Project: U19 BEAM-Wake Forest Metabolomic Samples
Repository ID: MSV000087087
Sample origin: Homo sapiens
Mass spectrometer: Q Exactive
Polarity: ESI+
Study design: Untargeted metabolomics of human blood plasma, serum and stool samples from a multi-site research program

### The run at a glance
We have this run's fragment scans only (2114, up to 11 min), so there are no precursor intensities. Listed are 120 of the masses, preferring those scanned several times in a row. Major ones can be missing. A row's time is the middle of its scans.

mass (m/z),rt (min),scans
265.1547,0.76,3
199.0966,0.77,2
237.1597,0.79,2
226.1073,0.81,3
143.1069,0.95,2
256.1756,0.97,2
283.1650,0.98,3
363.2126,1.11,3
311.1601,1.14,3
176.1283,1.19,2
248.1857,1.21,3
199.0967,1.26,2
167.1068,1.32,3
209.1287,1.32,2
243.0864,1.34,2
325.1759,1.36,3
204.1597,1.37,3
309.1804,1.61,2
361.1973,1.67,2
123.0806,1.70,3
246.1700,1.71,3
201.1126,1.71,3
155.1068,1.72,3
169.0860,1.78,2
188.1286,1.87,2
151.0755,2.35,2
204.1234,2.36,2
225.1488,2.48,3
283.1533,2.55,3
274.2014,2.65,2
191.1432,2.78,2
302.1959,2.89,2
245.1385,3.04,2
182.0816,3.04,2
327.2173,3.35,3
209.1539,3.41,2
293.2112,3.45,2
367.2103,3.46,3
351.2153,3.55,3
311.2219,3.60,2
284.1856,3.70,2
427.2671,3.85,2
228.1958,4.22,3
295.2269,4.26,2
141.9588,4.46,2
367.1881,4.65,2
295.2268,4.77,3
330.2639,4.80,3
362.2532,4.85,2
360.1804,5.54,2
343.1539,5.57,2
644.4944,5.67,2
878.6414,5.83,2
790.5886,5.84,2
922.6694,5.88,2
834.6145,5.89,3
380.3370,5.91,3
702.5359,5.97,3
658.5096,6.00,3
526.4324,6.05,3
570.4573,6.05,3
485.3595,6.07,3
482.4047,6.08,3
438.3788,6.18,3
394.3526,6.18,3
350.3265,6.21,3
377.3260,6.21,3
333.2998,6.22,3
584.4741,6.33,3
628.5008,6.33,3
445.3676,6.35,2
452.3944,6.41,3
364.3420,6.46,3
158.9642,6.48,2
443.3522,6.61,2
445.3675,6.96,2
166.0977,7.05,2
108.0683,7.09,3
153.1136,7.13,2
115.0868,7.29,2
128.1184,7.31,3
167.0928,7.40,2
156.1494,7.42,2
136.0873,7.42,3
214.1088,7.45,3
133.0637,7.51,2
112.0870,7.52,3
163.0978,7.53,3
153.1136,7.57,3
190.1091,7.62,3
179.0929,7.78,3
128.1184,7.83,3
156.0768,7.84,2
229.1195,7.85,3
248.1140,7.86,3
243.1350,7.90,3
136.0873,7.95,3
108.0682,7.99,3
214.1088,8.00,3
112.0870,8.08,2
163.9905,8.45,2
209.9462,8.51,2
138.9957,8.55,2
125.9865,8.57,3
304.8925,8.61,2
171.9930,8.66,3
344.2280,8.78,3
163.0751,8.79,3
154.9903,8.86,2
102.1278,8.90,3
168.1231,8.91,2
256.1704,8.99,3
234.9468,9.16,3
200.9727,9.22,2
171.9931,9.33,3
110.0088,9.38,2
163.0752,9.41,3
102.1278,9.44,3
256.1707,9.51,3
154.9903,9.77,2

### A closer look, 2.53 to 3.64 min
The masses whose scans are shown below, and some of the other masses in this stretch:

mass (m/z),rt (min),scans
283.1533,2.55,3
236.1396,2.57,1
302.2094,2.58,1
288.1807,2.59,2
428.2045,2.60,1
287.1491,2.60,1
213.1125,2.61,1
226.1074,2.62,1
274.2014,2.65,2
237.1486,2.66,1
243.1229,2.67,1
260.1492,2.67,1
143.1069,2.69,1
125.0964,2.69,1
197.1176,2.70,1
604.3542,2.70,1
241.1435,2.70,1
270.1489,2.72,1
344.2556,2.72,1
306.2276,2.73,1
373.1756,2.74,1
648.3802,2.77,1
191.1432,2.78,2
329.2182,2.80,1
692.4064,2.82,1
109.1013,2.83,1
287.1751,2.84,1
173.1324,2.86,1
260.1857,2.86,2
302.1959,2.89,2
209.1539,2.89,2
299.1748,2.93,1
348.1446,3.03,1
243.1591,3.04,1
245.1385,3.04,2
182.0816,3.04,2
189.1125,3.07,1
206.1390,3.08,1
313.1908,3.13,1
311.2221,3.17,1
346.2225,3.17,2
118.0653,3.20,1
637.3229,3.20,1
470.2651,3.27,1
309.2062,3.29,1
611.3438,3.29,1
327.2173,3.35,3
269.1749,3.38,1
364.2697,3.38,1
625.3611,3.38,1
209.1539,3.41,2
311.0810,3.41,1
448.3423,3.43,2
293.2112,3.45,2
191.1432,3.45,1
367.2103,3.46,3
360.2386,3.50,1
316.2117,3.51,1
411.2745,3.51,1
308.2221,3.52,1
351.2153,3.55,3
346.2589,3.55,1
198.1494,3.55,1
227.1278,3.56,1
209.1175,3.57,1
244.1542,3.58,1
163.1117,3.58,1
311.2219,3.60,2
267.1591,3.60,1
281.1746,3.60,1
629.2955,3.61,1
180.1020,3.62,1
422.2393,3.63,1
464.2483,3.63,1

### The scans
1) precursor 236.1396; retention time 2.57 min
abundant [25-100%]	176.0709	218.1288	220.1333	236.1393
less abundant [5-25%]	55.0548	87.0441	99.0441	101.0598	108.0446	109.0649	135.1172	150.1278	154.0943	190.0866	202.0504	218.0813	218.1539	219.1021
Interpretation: Mass differences fit H2O to 218.1288. Fragments with one fitting formula: 150.1278 C10H16N+, 135.1172 C10H15+, 109.0649 C7H9O+, 108.0446 C6H6NO+, 101.0598 C5H9O2+, 99.0441 C5H7O2+, 87.0441 C4H7O2+, 55.0548 C4H7+. No confident formula. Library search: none.

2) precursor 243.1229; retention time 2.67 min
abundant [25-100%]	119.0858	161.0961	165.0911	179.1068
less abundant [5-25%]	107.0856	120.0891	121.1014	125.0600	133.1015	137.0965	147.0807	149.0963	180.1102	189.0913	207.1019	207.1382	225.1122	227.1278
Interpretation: Ion C12H19O5+, likely [M+H]+ of C12H18O5; structure open.
Peak assignments: m/z 107.0856 C8H11+ | m/z 119.0858 C9H11+ | m/z 121.1014 C9H13+ | m/z 125.0600 C7H9O2+ | m/z 133.1015 C10H13+ | m/z 137.0965 C9H13O+ | m/z 147.0807 C10H11O+ | m/z 149.0963 C10H13O+ loss of C2H6O4 | m/z 161.0961 C11H13O+ | m/z 165.0911 C10H13O2+ loss of C2H6O3 | m/z 179.1068 C11H15O2+ loss of CH2O2 + H2O | m/z 189.0913 C12H13O2+ loss of 3 H2O | m/z 207.1019 C12H15O3+ loss of 2 H2O | m/z 225.1122 C12H17O4+ loss of H2O

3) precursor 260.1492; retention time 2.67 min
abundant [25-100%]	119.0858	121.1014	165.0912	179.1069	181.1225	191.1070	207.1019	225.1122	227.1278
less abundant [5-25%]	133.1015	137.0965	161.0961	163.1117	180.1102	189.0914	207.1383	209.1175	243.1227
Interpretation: Elutes with scan 2, and the two masses fit one molecule, C12H18O5, as [M+H]+ there and [M+NH4]+ here. The ion is then C12H22NO5+.
Peak assignments: m/z 119.0858 C9H11+ | m/z 121.1014 C9H13+ | m/z 133.1015 C10H13+ | m/z 137.0965 C9H13O+ | m/z 161.0961 C11H13O+ | m/z 163.1117 C11H15O+ | m/z 165.0912 C10H13O2+ | m/z 179.1069 C11H15O2+ | m/z 181.1225 C11H17O2+ loss of CH5NO3 | m/z 189.0914 C12H13O2+ | m/z 207.1019 C12H15O3+ loss of 2 H2O + NH3 | m/z 225.1122 C12H17O4+ loss of H2O + NH3 | m/z 243.1227 C12H19O5+ loss of NH3

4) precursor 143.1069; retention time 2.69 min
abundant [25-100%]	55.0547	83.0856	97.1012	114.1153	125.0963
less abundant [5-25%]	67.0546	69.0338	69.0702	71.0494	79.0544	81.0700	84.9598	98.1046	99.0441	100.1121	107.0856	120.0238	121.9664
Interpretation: Ion C8H15O2+, likely [M+H]+ of C8H14O2; structure open.
Peak assignments: m/z 55.0547 C4H7+ loss of C4H8O2 | m/z 67.0546 C5H7+ loss of C3H8O2 | m/z 69.0338 C4H5O+ loss of C4H10O | m/z 69.0702 C5H9+ loss of C3H6O2 | m/z 71.0494 C4H7O+ loss of C4H8O | m/z 79.0544 C6H7+ | m/z 81.0700 C6H9+ loss of C2H6O2 | m/z 83.0856 C6H11+ loss of C2H4O2 | m/z 97.1012 C7H13+ loss of CH2O2 | m/z 99.0441 C5H7O2+ loss of C3H8 | m/z 107.0856 C8H11+ loss of 2 H2O | m/z 125.0963 C8H13O+ loss of H2O

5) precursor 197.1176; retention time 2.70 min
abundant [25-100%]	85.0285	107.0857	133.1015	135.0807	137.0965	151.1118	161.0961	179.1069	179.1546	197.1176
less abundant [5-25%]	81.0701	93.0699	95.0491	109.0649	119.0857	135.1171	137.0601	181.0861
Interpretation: Precursor ion composition C11H17O3+; no structure assigned.
Peak assignments: m/z 81.0701 C6H9+ | m/z 85.0285 C4H5O2+ | m/z 93.0699 C7H9+ | m/z 95.0491 C6H7O+ | m/z 107.0857 C8H11+ loss of C3H6O3 | m/z 109.0649 C7H9O+ loss of C4H8O2 | m/z 119.0857 C9H11+ loss of C2H6O3 | m/z 133.1015 C10H13+ loss of CH2O2 + H2O | m/z 135.0807 C9H11O+ loss of C2H6O2 | m/z 135.1171 C10H15+ loss of CH2O3 | m/z 137.0601 C8H9O2+ loss of C3H8O | m/z 137.0965 C9H13O+ loss of C2H4O2 | m/z 151.1118 C10H15O+ loss of CH2O2 | m/z 161.0961 C11H13O+ loss of 2 H2O | m/z 179.1069 C11H15O2+ loss of H2O | m/z 181.0861 C10H13O3+ loss of CH4 | m/z 197.1176 C11H17O3+ precursor

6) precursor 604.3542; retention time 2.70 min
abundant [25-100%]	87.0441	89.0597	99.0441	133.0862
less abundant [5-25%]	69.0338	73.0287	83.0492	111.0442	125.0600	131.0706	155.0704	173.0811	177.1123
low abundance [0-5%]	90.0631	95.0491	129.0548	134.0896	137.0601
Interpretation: Ion C26H54NO14+, likely [M+NH4]+ of C26H50O14; structure open.
Peak assignments: m/z 69.0338 C4H5O+ | m/z 73.0287 C3H5O2+ | m/z 83.0492 C5H7O+ | m/z 87.0441 C4H7O2+ | m/z 89.0597 C4H9O2+ | m/z 99.0441 C5H7O2+ | m/z 111.0442 C6H7O2+ | m/z 125.0600 C7H9O2+ | m/z 129.0548 C6H9O3+ | m/z 131.0706 C6H11O3+ | m/z 133.0862 C6H13O3+ | m/z 155.0704 C8H11O3+ | m/z 173.0811 C8H13O4+ | m/z 177.1123 C8H17O4+

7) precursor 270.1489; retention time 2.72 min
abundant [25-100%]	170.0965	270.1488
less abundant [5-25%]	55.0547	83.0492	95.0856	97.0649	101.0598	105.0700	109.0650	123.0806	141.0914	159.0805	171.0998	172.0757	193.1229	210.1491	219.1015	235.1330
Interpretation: Tentative composition C17H20NO2+.
Peak assignments: m/z 55.0547 C4H7+ | m/z 83.0492 C5H7O+ | m/z 95.0856 C7H11+ | m/z 97.0649 C6H9O+ | m/z 101.0598 C5H9O2+ | m/z 105.0700 C8H9+ | m/z 109.0650 C7H9O+ | m/z 123.0806 C8H11O+ | m/z 141.0914 C8H13O2+ | m/z 159.0805 C11H11O+ | m/z 170.0965 C12H12N+ | m/z 172.0757 C11H10NO+ loss of C6H10O | m/z 193.1229 C12H17O2+ loss of C5H3N | m/z 270.1488 C17H20NO2+ precursor

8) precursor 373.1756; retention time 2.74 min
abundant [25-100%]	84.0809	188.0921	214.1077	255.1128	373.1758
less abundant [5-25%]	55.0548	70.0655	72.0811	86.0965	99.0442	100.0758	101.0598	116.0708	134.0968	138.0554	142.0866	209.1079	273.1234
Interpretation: Tentative composition C20H25N2O5+.
Peak assignments: m/z 55.0548 C4H7+ | m/z 70.0655 C4H8N+ | m/z 72.0811 C4H10N+ | m/z 84.0809 C5H10N+ | m/z 86.0965 C5H12N+ | m/z 99.0442 C5H7O2+ | m/z 100.0758 C5H10NO+ | m/z 101.0598 C5H9O2+ | m/z 116.0708 C5H10NO2+ | m/z 134.0968 C9H12N+ | m/z 138.0554 C7H8NO2+ | m/z 142.0866 C7H12NO2+ | m/z 188.0921 C8H14NO4+ | m/z 209.1079 C14H13N2+ | m/z 214.1077 C10H16NO4+ | m/z 255.1128 C15H15N2O2+ | m/z 273.1234 C15H17N2O3+ | m/z 373.1758 C20H25N2O5+ precursor

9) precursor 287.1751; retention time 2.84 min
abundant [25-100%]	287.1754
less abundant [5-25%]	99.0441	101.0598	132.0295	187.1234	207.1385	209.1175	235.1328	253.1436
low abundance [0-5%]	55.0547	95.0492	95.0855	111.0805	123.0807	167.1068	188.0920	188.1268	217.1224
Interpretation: Tentative composition C17H23N2O2+. This ion alone may not settle the call.
Peak assignments: m/z 55.0547 C4H7+ | m/z 95.0492 C6H7O+ | m/z 95.0855 C7H11+ | m/z 99.0441 C5H7O2+ | m/z 101.0598 C5H9O2+ | m/z 111.0805 C7H11O+ | m/z 123.0807 C8H11O+ | m/z 167.1068 C10H15O2+ | m/z 187.1234 C12H15N2+ | m/z 207.1385 C13H19O2+ loss of C4H4N2 | m/z 217.1224 C14H17O2+ loss of C3H6N2 | m/z 287.1754 C17H23N2O2+ precursor

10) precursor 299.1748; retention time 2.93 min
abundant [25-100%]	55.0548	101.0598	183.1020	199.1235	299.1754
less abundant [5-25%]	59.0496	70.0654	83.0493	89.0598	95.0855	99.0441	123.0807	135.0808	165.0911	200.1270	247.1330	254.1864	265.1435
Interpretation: Fragments with one fitting formula: 135.0808 C9H11O+, 123.0807 C8H11O+, 101.0598 C5H9O2+, 99.0441 C5H7O2+, 95.0855 C7H11+, 89.0598 C4H9O2+, 83.0493 C5H7O+, 70.0654 C4H8N+, 59.0496 C3H7O+, 55.0548 C4H7+. Ranked ion formulas (unconfirmed): C18H23N2O2+ 0.15. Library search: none.

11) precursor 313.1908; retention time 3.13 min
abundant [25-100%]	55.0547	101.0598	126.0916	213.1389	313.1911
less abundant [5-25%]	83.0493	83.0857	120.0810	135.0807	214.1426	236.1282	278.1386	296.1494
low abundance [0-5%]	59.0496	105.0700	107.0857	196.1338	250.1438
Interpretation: Tentative composition C19H25N2O2+.
Peak assignments: m/z 55.0547 C4H7+ | m/z 59.0496 C3H7O+ | m/z 83.0493 C5H7O+ | m/z 83.0857 C6H11+ | m/z 101.0598 C5H9O2+ | m/z 105.0700 C8H9+ | m/z 107.0857 C8H11+ | m/z 120.0810 C8H10N+ | m/z 126.0916 C7H12NO+ | m/z 135.0807 C9H11O+ | m/z 196.1338 C11H18NO2+ | m/z 213.1389 C14H17N2+ | m/z 313.1911 C19H25N2O2+ precursor

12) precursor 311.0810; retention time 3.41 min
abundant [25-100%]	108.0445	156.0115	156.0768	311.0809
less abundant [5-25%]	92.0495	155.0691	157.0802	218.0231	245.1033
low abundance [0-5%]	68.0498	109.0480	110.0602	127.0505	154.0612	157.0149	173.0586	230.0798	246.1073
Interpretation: [M+H]+ of Sulfadimethoxine (C12H14N4O4S); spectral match. COc1cc(NS(=O)(=O)c2ccc(N)cc2)nc(OC)n1 The isomer Sulfadoxine (COc1ncnc(NS(=O)(=O)c2ccc(N)cc2)c1OC) fits about as well. Compound class: Benzenoids / Benzene and substituted derivatives.
Peak assignments: m/z 92.0495 C6H6N+ | m/z 108.0445 C6H6NO+ | m/z 110.0602 C6H8NO+ | m/z 127.0505 C5H7N2O2+ | m/z 154.0612 C6H8N3O2+ | m/z 156.0115 C6H6NO2S+ | m/z 156.0768 C6H10N3O2+ | m/z 218.0231 C6H8N3O4S+ loss of C6H7N | m/z 245.1033 C12H13N4O2+ loss of H2O2S | m/z 311.0809 C12H15N4O4S+ precursor

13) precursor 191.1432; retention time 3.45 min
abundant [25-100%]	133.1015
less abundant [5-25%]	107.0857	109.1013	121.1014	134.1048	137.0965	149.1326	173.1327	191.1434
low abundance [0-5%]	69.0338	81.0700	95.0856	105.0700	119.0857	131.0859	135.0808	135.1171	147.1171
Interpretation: Ion formula C13H19O+; adduct and structure open.
Peak assignments: m/z 69.0338 C4H5O+ | m/z 105.0700 C8H9+ loss of C5H10O | m/z 107.0857 C8H11+ loss of C5H8O | m/z 109.1013 C8H13+ loss of C5H6O | m/z 119.0857 C9H11+ loss of C4H8O | m/z 121.1014 C9H13+ loss of C4H6O | m/z 133.1015 C10H13+ loss of C3H6O | m/z 137.0965 C9H13O+ loss of C4H6 | m/z 149.1326 C11H17+ loss of C2H2O | m/z 173.1327 C13H17+ loss of H2O | m/z 191.1434 C13H19O+ precursor
Possible structures (probability): CC1=CC(=O)CC(C)(C)C1C=CC(C)O as [M+H-H2O]+: 8% | 4-(2,6,6-Trimethylcyclohexa-1,3-dienyl)but-3-en-2-one, CC(=O)C=CC1=C(C)C=CCC1(C)C as [M+H]+: 5% | CC(=O)C=CC1C(C)=CCC(O)C1(C)C as [M+H-H2O]+: 4% | Megastigmatrienone, C=CC=CC1C(C)=CC(=O)CC1(C)C as [M+H]+: 3% | none of these: 80%

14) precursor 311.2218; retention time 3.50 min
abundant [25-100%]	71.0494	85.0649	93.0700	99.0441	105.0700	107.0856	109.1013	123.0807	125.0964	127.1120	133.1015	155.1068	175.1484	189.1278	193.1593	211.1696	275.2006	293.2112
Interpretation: Ion formula C18H31O4+; adduct and structure open.
Peak assignments: m/z 71.0494 C4H7O+ | m/z 85.0649 C5H9O+ | m/z 93.0700 C7H9+ | m/z 99.0441 C5H7O2+ | m/z 105.0700 C8H9+ | m/z 107.0856 C8H11+ | m/z 109.1013 C8H13+ | m/z 123.0807 C8H11O+ | m/z 125.0964 C8H13O+ | m/z 127.1120 C8H15O+ | m/z 133.1015 C10H13+ | m/z 155.1068 C9H15O2+ | m/z 175.1484 C13H19+ | m/z 193.1593 C13H21O+ | m/z 211.1696 C13H23O2+ | m/z 275.2006 C18H27O2+ loss of 2 H2O | m/z 293.2112 C18H29O3+ loss of H2O

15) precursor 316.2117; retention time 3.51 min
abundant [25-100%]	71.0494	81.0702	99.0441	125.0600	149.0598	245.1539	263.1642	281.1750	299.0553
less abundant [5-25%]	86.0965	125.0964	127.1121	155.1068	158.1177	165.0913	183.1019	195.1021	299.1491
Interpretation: Ion formula C16H30NO5+; adduct and structure open.
Peak assignments: m/z 71.0494 C4H7O+ | m/z 81.0702 C6H9+ | m/z 99.0441 C5H7O2+ | m/z 125.0600 C7H9O2+ | m/z 125.0964 C8H13O+ | m/z 127.1121 C8H15O+ | m/z 149.0598 C9H9O2+ | m/z 155.1068 C9H15O2+ | m/z 158.1177 C8H16NO2+ | m/z 165.0913 C10H13O2+ | m/z 183.1019 C10H15O3+ | m/z 245.1539 C16H21O2+ | m/z 263.1642 C16H23O3+ loss of 2 H2O + NH3 | m/z 281.1750 C16H25O4+ loss of H2O + NH3

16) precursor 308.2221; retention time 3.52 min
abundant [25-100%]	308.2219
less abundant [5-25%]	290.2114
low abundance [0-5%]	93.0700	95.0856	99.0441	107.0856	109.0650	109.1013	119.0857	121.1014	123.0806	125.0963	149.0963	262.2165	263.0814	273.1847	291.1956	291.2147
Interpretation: Ion formula C18H30NO3+; adduct and structure open.
Peak assignments: m/z 123.0806 C8H11O+ | m/z 262.2165 C17H28NO+ loss of CH2O2 | m/z 273.1847 C18H25O2+ loss of H2O + NH3 | m/z 290.2114 C18H28NO2+ loss of H2O | m/z 291.1956 C18H27O3+ loss of NH3 | m/z 308.2219 C18H30NO3+ precursor

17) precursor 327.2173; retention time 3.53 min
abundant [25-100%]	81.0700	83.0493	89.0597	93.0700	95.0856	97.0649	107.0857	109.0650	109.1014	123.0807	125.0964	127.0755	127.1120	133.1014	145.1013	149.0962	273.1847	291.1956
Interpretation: Ion C18H31O5+, likely [M+H]+ of C18H30O5; structure open.
Peak assignments: m/z 81.0700 C6H9+ | m/z 83.0493 C5H7O+ | m/z 93.0700 C7H9+ | m/z 95.0856 C7H11+ | m/z 97.0649 C6H9O+ | m/z 107.0857 C8H11+ | m/z 109.0650 C7H9O+ | m/z 109.1014 C8H13+ | m/z 123.0807 C8H11O+ | m/z 125.0964 C8H13O+ | m/z 127.0755 C7H11O2+ | m/z 127.1120 C8H15O+ | m/z 133.1014 C10H13+ | m/z 145.1013 C11H13+ | m/z 149.0962 C10H13O+ | m/z 273.1847 C18H25O2+ loss of 3 H2O | m/z 291.1956 C18H27O3+ loss of 2 H2O

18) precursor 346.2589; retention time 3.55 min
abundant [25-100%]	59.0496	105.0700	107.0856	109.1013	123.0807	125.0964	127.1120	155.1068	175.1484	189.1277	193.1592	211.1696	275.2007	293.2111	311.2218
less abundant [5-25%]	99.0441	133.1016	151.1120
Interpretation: Ion C18H36NO5+, likely [M+NH4]+ of C18H32O5; structure open.
Peak assignments: m/z 59.0496 C3H7O+ | m/z 99.0441 C5H7O2+ | m/z 105.0700 C8H9+ | m/z 107.0856 C8H11+ | m/z 109.1013 C8H13+ | m/z 123.0807 C8H11O+ | m/z 125.0964 C8H13O+ | m/z 127.1120 C8H15O+ | m/z 133.1016 C10H13+ | m/z 151.1120 C10H15O+ | m/z 155.1068 C9H15O2+ | m/z 175.1484 C13H19+ | m/z 189.1277 C13H17O+ | m/z 211.1696 C13H23O2+ | m/z 275.2007 C18H27O2+ | m/z 293.2111 C18H29O3+ loss of 2 H2O + NH3 | m/z 311.2218 C18H31O4+ loss of H2O + NH3

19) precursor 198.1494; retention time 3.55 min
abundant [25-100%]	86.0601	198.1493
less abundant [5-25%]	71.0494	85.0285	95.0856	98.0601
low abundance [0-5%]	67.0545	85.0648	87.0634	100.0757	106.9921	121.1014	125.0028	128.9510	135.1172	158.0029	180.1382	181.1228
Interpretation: Ion formula C11H20NO2+; adduct and structure open.
Peak assignments: m/z 67.0545 C5H7+ | m/z 71.0494 C4H7O+ | m/z 85.0285 C4H5O2+ | m/z 86.0601 C4H8NO+ | m/z 95.0856 C7H11+ | m/z 98.0601 C5H8NO+ | m/z 100.0757 C5H10NO+ loss of C6H10O | m/z 198.1493 C11H20NO2+ precursor

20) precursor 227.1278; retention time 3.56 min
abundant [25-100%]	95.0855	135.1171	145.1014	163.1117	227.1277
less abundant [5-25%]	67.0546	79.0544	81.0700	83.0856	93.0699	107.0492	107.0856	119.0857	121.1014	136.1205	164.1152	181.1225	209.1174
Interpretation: Level 3: related to the [M+H]+ ion of Dodecanedioic acid, O=C(O)CCCCCCCCCCC(=O)O, with -H4 (-4.0313 Da). Likely C12H18O4, observed as [M+H]+. The link is tentative.
Peak assignments: m/z 67.0546 C5H7+ | m/z 79.0544 C6H7+ | m/z 81.0700 C6H9+ | m/z 83.0856 C6H11+ | m/z 93.0699 C7H9+ | m/z 95.0855 C7H11+ | m/z 107.0492 C7H7O+ | m/z 107.0856 C8H11+ | m/z 119.0857 C9H11+ | m/z 121.1014 C9H13+ | m/z 135.1171 C10H15+ loss of C2H4O4 | m/z 145.1014 C11H13+ | m/z 163.1117 C11H15O+ loss of CH2O2 + H2O | m/z 181.1225 C11H17O2+ loss of CH2O2 | m/z 209.1174 C12H17O3+ loss of H2O | m/z 227.1277 C12H19O4+ precursor

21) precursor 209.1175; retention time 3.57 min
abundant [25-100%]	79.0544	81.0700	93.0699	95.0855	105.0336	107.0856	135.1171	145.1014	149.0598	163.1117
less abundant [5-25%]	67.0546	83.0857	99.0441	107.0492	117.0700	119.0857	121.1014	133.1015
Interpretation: Elutes with scan 20, and the two masses fit one molecule, C12H18O4, as [M+H]+ there and [M+H-H2O]+ here. That would make the ion C12H17O3+.
Peak assignments: m/z 67.0546 C5H7+ | m/z 79.0544 C6H7+ | m/z 81.0700 C6H9+ | m/z 83.0857 C6H11+ | m/z 93.0699 C7H9+ | m/z 95.0855 C7H11+ | m/z 99.0441 C5H7O2+ | m/z 105.0336 C7H5O+ | m/z 107.0492 C7H7O+ | m/z 107.0856 C8H11+ | m/z 117.0700 C9H9+ loss of C3H8O3 | m/z 119.0857 C9H11+ loss of C3H6O3 | m/z 121.1014 C9H13+ loss of C3H4O3 | m/z 133.1015 C10H13+ loss of C2H4O3 | m/z 135.1171 C10H15+ loss of C2H2O3 | m/z 145.1014 C11H13+ loss of CH2O2 + H2O | m/z 149.0598 C9H9O2+ loss of C3H8O | m/z 163.1117 C11H15O+ loss of CH2O2

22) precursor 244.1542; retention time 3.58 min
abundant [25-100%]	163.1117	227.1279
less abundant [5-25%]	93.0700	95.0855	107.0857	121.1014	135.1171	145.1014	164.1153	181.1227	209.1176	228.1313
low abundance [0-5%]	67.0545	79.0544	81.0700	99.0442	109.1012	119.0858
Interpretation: Comes out with scan 20, and together they fit one molecule, C12H18O4, as [M+H]+ there and [M+NH4]+ here. So this ion is probably C12H22NO4+.
Peak assignments: m/z 81.0700 C6H9+ | m/z 93.0700 C7H9+ | m/z 95.0855 C7H11+ | m/z 107.0857 C8H11+ | m/z 121.1014 C9H13+ | m/z 135.1171 C10H15+ | m/z 145.1014 C11H13+ | m/z 163.1117 C11H15O+ | m/z 181.1227 C11H17O2+ loss of CH5NO2 | m/z 209.1176 C12H17O3+ loss of H2O + NH3 | m/z 227.1279 C12H19O4+ loss of NH3

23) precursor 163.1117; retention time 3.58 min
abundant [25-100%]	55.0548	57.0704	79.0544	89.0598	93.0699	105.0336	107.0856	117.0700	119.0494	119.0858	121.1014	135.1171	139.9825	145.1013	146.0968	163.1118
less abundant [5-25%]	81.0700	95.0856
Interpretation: Ion formula C11H15O+; adduct and structure open.
Peak assignments: m/z 55.0548 C4H7+ | m/z 57.0704 C4H9+ | m/z 79.0544 C6H7+ loss of C5H8O | m/z 81.0700 C6H9+ loss of C5H6O | m/z 93.0699 C7H9+ loss of C4H6O | m/z 95.0856 C7H11+ loss of C4H4O | m/z 105.0336 C7H5O+ loss of C4H10 | m/z 107.0856 C8H11+ loss of C3H4O | m/z 117.0700 C9H9+ loss of C2H6O | m/z 119.0494 C8H7O+ loss of C3H8 | m/z 119.0858 C9H11+ loss of C2H4O | m/z 121.1014 C9H13+ loss of C2H2O | m/z 135.1171 C10H15+ loss of CO | m/z 145.1013 C11H13+ loss of H2O | m/z 163.1118 C11H15O+ precursor

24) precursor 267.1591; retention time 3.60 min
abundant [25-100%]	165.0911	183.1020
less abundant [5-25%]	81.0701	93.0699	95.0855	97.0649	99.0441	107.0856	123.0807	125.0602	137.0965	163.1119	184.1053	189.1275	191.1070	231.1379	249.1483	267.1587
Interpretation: Ion formula C15H23O4+; adduct and structure open.
Peak assignments: m/z 81.0701 C6H9+ | m/z 93.0699 C7H9+ | m/z 95.0855 C7H11+ | m/z 97.0649 C6H9O+ | m/z 99.0441 C5H7O2+ | m/z 107.0856 C8H11+ | m/z 123.0807 C8H11O+ | m/z 125.0602 C7H9O2+ | m/z 137.0965 C9H13O+ | m/z 163.1119 C11H15O+ | m/z 165.0911 C10H13O2+ | m/z 183.1020 C10H15O3+ loss of C5H8O | m/z 189.1275 C13H17O+ loss of C2H6O3 | m/z 191.1070 C12H15O2+ loss of C3H8O2 | m/z 231.1379 C15H19O2+ loss of 2 H2O | m/z 249.1483 C15H21O3+ loss of H2O | m/z 267.1587 C15H23O4+ precursor

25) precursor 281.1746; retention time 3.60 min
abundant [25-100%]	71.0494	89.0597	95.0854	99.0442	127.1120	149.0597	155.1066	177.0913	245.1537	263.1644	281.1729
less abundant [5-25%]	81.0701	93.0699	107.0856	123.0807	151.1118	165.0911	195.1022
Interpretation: Ion formula C16H25O4+; adduct and structure open.
Peak assignments: m/z 71.0494 C4H7O+ | m/z 81.0701 C6H9+ | m/z 93.0699 C7H9+ | m/z 95.0854 C7H11+ | m/z 99.0442 C5H7O2+ | m/z 107.0856 C8H11+ | m/z 123.0807 C8H11O+ | m/z 127.1120 C8H15O+ | m/z 149.0597 C9H9O2+ | m/z 151.1118 C10H15O+ | m/z 155.1066 C9H15O2+ | m/z 165.0911 C10H13O2+ | m/z 177.0913 C11H13O2+ | m/z 195.1022 C11H15O3+ loss of C5H10O | m/z 245.1537 C16H21O2+ loss of 2 H2O | m/z 263.1644 C16H23O3+ loss of H2O | m/z 281.1729 C16H25O4+ precursor

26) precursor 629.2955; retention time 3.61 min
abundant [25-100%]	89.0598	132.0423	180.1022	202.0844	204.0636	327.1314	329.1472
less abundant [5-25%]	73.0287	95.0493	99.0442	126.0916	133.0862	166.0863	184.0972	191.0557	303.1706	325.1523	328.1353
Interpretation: Tentative composition C33H42N4NaO7+.
Peak assignments: m/z 73.0287 C3H5O2+ | m/z 95.0493 C6H7O+ | m/z 99.0442 C5H7O2+ | m/z 126.0916 C7H12NO+ | m/z 132.0423 C6H7NNaO+ | m/z 166.0863 C9H12NO2+ | m/z 180.1022 C10H14NO2+ | m/z 184.0972 C9H14NO3+ | m/z 202.0844 C10H13NNaO2+ | m/z 204.0636 C9H11NNaO3+ | m/z 303.1706 C17H23N2O3+ | m/z 325.1523 C17H22N2NaO3+ | m/z 327.1314 C16H20N2NaO4+ | m/z 329.1472 C16H22N2NaO4+

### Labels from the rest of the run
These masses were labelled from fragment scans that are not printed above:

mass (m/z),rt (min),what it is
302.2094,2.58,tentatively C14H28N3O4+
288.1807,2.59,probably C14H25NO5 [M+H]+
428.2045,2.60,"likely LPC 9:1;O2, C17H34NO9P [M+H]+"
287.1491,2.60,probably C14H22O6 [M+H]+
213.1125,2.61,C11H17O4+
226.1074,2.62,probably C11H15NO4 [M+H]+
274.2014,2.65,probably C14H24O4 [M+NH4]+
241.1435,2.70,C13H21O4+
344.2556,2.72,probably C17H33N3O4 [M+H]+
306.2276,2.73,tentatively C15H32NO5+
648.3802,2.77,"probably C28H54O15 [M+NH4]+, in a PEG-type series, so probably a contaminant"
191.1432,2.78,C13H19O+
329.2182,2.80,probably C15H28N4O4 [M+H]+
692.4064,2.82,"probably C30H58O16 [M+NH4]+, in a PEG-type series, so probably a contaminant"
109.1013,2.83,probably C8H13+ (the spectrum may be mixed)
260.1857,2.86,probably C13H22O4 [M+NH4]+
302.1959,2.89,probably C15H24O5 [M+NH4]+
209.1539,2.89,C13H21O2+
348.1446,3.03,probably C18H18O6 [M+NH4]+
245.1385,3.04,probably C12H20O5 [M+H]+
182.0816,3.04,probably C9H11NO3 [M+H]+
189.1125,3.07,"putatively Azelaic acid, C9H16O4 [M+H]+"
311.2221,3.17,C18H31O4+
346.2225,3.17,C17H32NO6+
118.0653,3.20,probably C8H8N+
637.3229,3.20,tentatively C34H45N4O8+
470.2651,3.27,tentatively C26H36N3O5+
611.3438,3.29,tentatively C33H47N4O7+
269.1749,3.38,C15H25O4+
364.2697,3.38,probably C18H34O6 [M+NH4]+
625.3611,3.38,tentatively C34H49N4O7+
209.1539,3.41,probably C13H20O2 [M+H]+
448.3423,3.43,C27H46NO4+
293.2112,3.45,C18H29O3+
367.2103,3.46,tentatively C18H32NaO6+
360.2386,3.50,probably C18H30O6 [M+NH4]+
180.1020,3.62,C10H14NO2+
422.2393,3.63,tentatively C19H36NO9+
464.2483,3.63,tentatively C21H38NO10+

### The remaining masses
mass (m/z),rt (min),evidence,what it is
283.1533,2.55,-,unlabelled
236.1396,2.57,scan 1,unlabelled
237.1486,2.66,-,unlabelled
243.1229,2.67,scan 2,probably C12H18O5 [M+H]+
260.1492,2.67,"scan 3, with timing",probably [M+NH4]+ of the molecule that gives 243.1229 (C12H18O5)
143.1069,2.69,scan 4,probably C8H14O2 [M+H]+
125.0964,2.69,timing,probably [M+H-H2O]+ of the molecule that gives 143.1069 (C8H14O2)
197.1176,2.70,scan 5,C11H17O3+
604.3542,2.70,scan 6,"probably C26H50O14 [M+NH4]+, in a PEG-type series, so probably a contaminant"
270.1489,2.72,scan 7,tentatively C17H20NO2+
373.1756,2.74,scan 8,tentatively C20H25N2O5+
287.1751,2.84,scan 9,tentatively C17H23N2O2+
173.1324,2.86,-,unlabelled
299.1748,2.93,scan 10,unlabelled
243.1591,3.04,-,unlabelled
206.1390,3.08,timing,probably [M+NH4]+ of the molecule that gives 189.1125 (putatively Azelaic acid)
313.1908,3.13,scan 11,tentatively C19H25N2O2+
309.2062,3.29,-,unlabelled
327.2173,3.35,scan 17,probably C18H30O5 [M+H]+
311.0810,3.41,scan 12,"putatively Sulfadimethoxine or an isomer, C12H14N4O4S [M+H]+, often an added standard"
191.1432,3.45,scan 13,C13H19O+
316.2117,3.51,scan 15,C16H30NO5+
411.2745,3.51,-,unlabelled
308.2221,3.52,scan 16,C18H30NO3+
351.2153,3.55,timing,probably [M+Na]+ of the molecule that gives 346.2589 (C18H32O5)
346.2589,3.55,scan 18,probably C18H32O5 [M+NH4]+
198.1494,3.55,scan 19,C11H20NO2+
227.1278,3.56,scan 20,probably C12H18O4 [M+H]+
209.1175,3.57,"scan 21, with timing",probably [M+H-H2O]+ of the molecule that gives 227.1278 (C12H18O4)
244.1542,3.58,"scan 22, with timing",probably [M+NH4]+ of the molecule that gives 227.1278 (C12H18O4)
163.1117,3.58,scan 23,C11H15O+
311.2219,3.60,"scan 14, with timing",probably [M+H-H2O]+ of the molecule that gives 346.2589 (C18H32O5)
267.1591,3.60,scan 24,C15H23O4+
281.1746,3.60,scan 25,C16H25O4+
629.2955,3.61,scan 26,tentatively C33H42N4NaO7+

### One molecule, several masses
- At 2.67 min, 2 masses probably come from one molecule, C12H18O5: 243.1229 [M+H]+ and 260.1492 [M+NH4]+.
- At 2.69 min, 2 masses probably come from one molecule, C8H14O2: 143.1069 [M+H]+ and 125.0964 [M+H-H2O]+.
- At 3.07 min, 2 masses probably come from one molecule, putatively Azelaic acid (C9H16O4): 189.1125 [M+H]+ and 206.1390 [M+NH4]+.
- At 3.55 min, 3 masses probably come from one molecule, C18H32O5: 346.2589 [M+NH4]+, 351.2153 [M+Na]+ and 311.2219 [M+H-H2O]+.
- At 3.56 min, 3 masses probably come from one molecule, C12H18O4: 227.1278 [M+H]+, 244.1542 [M+NH4]+ and 209.1175 [M+H-H2O]+.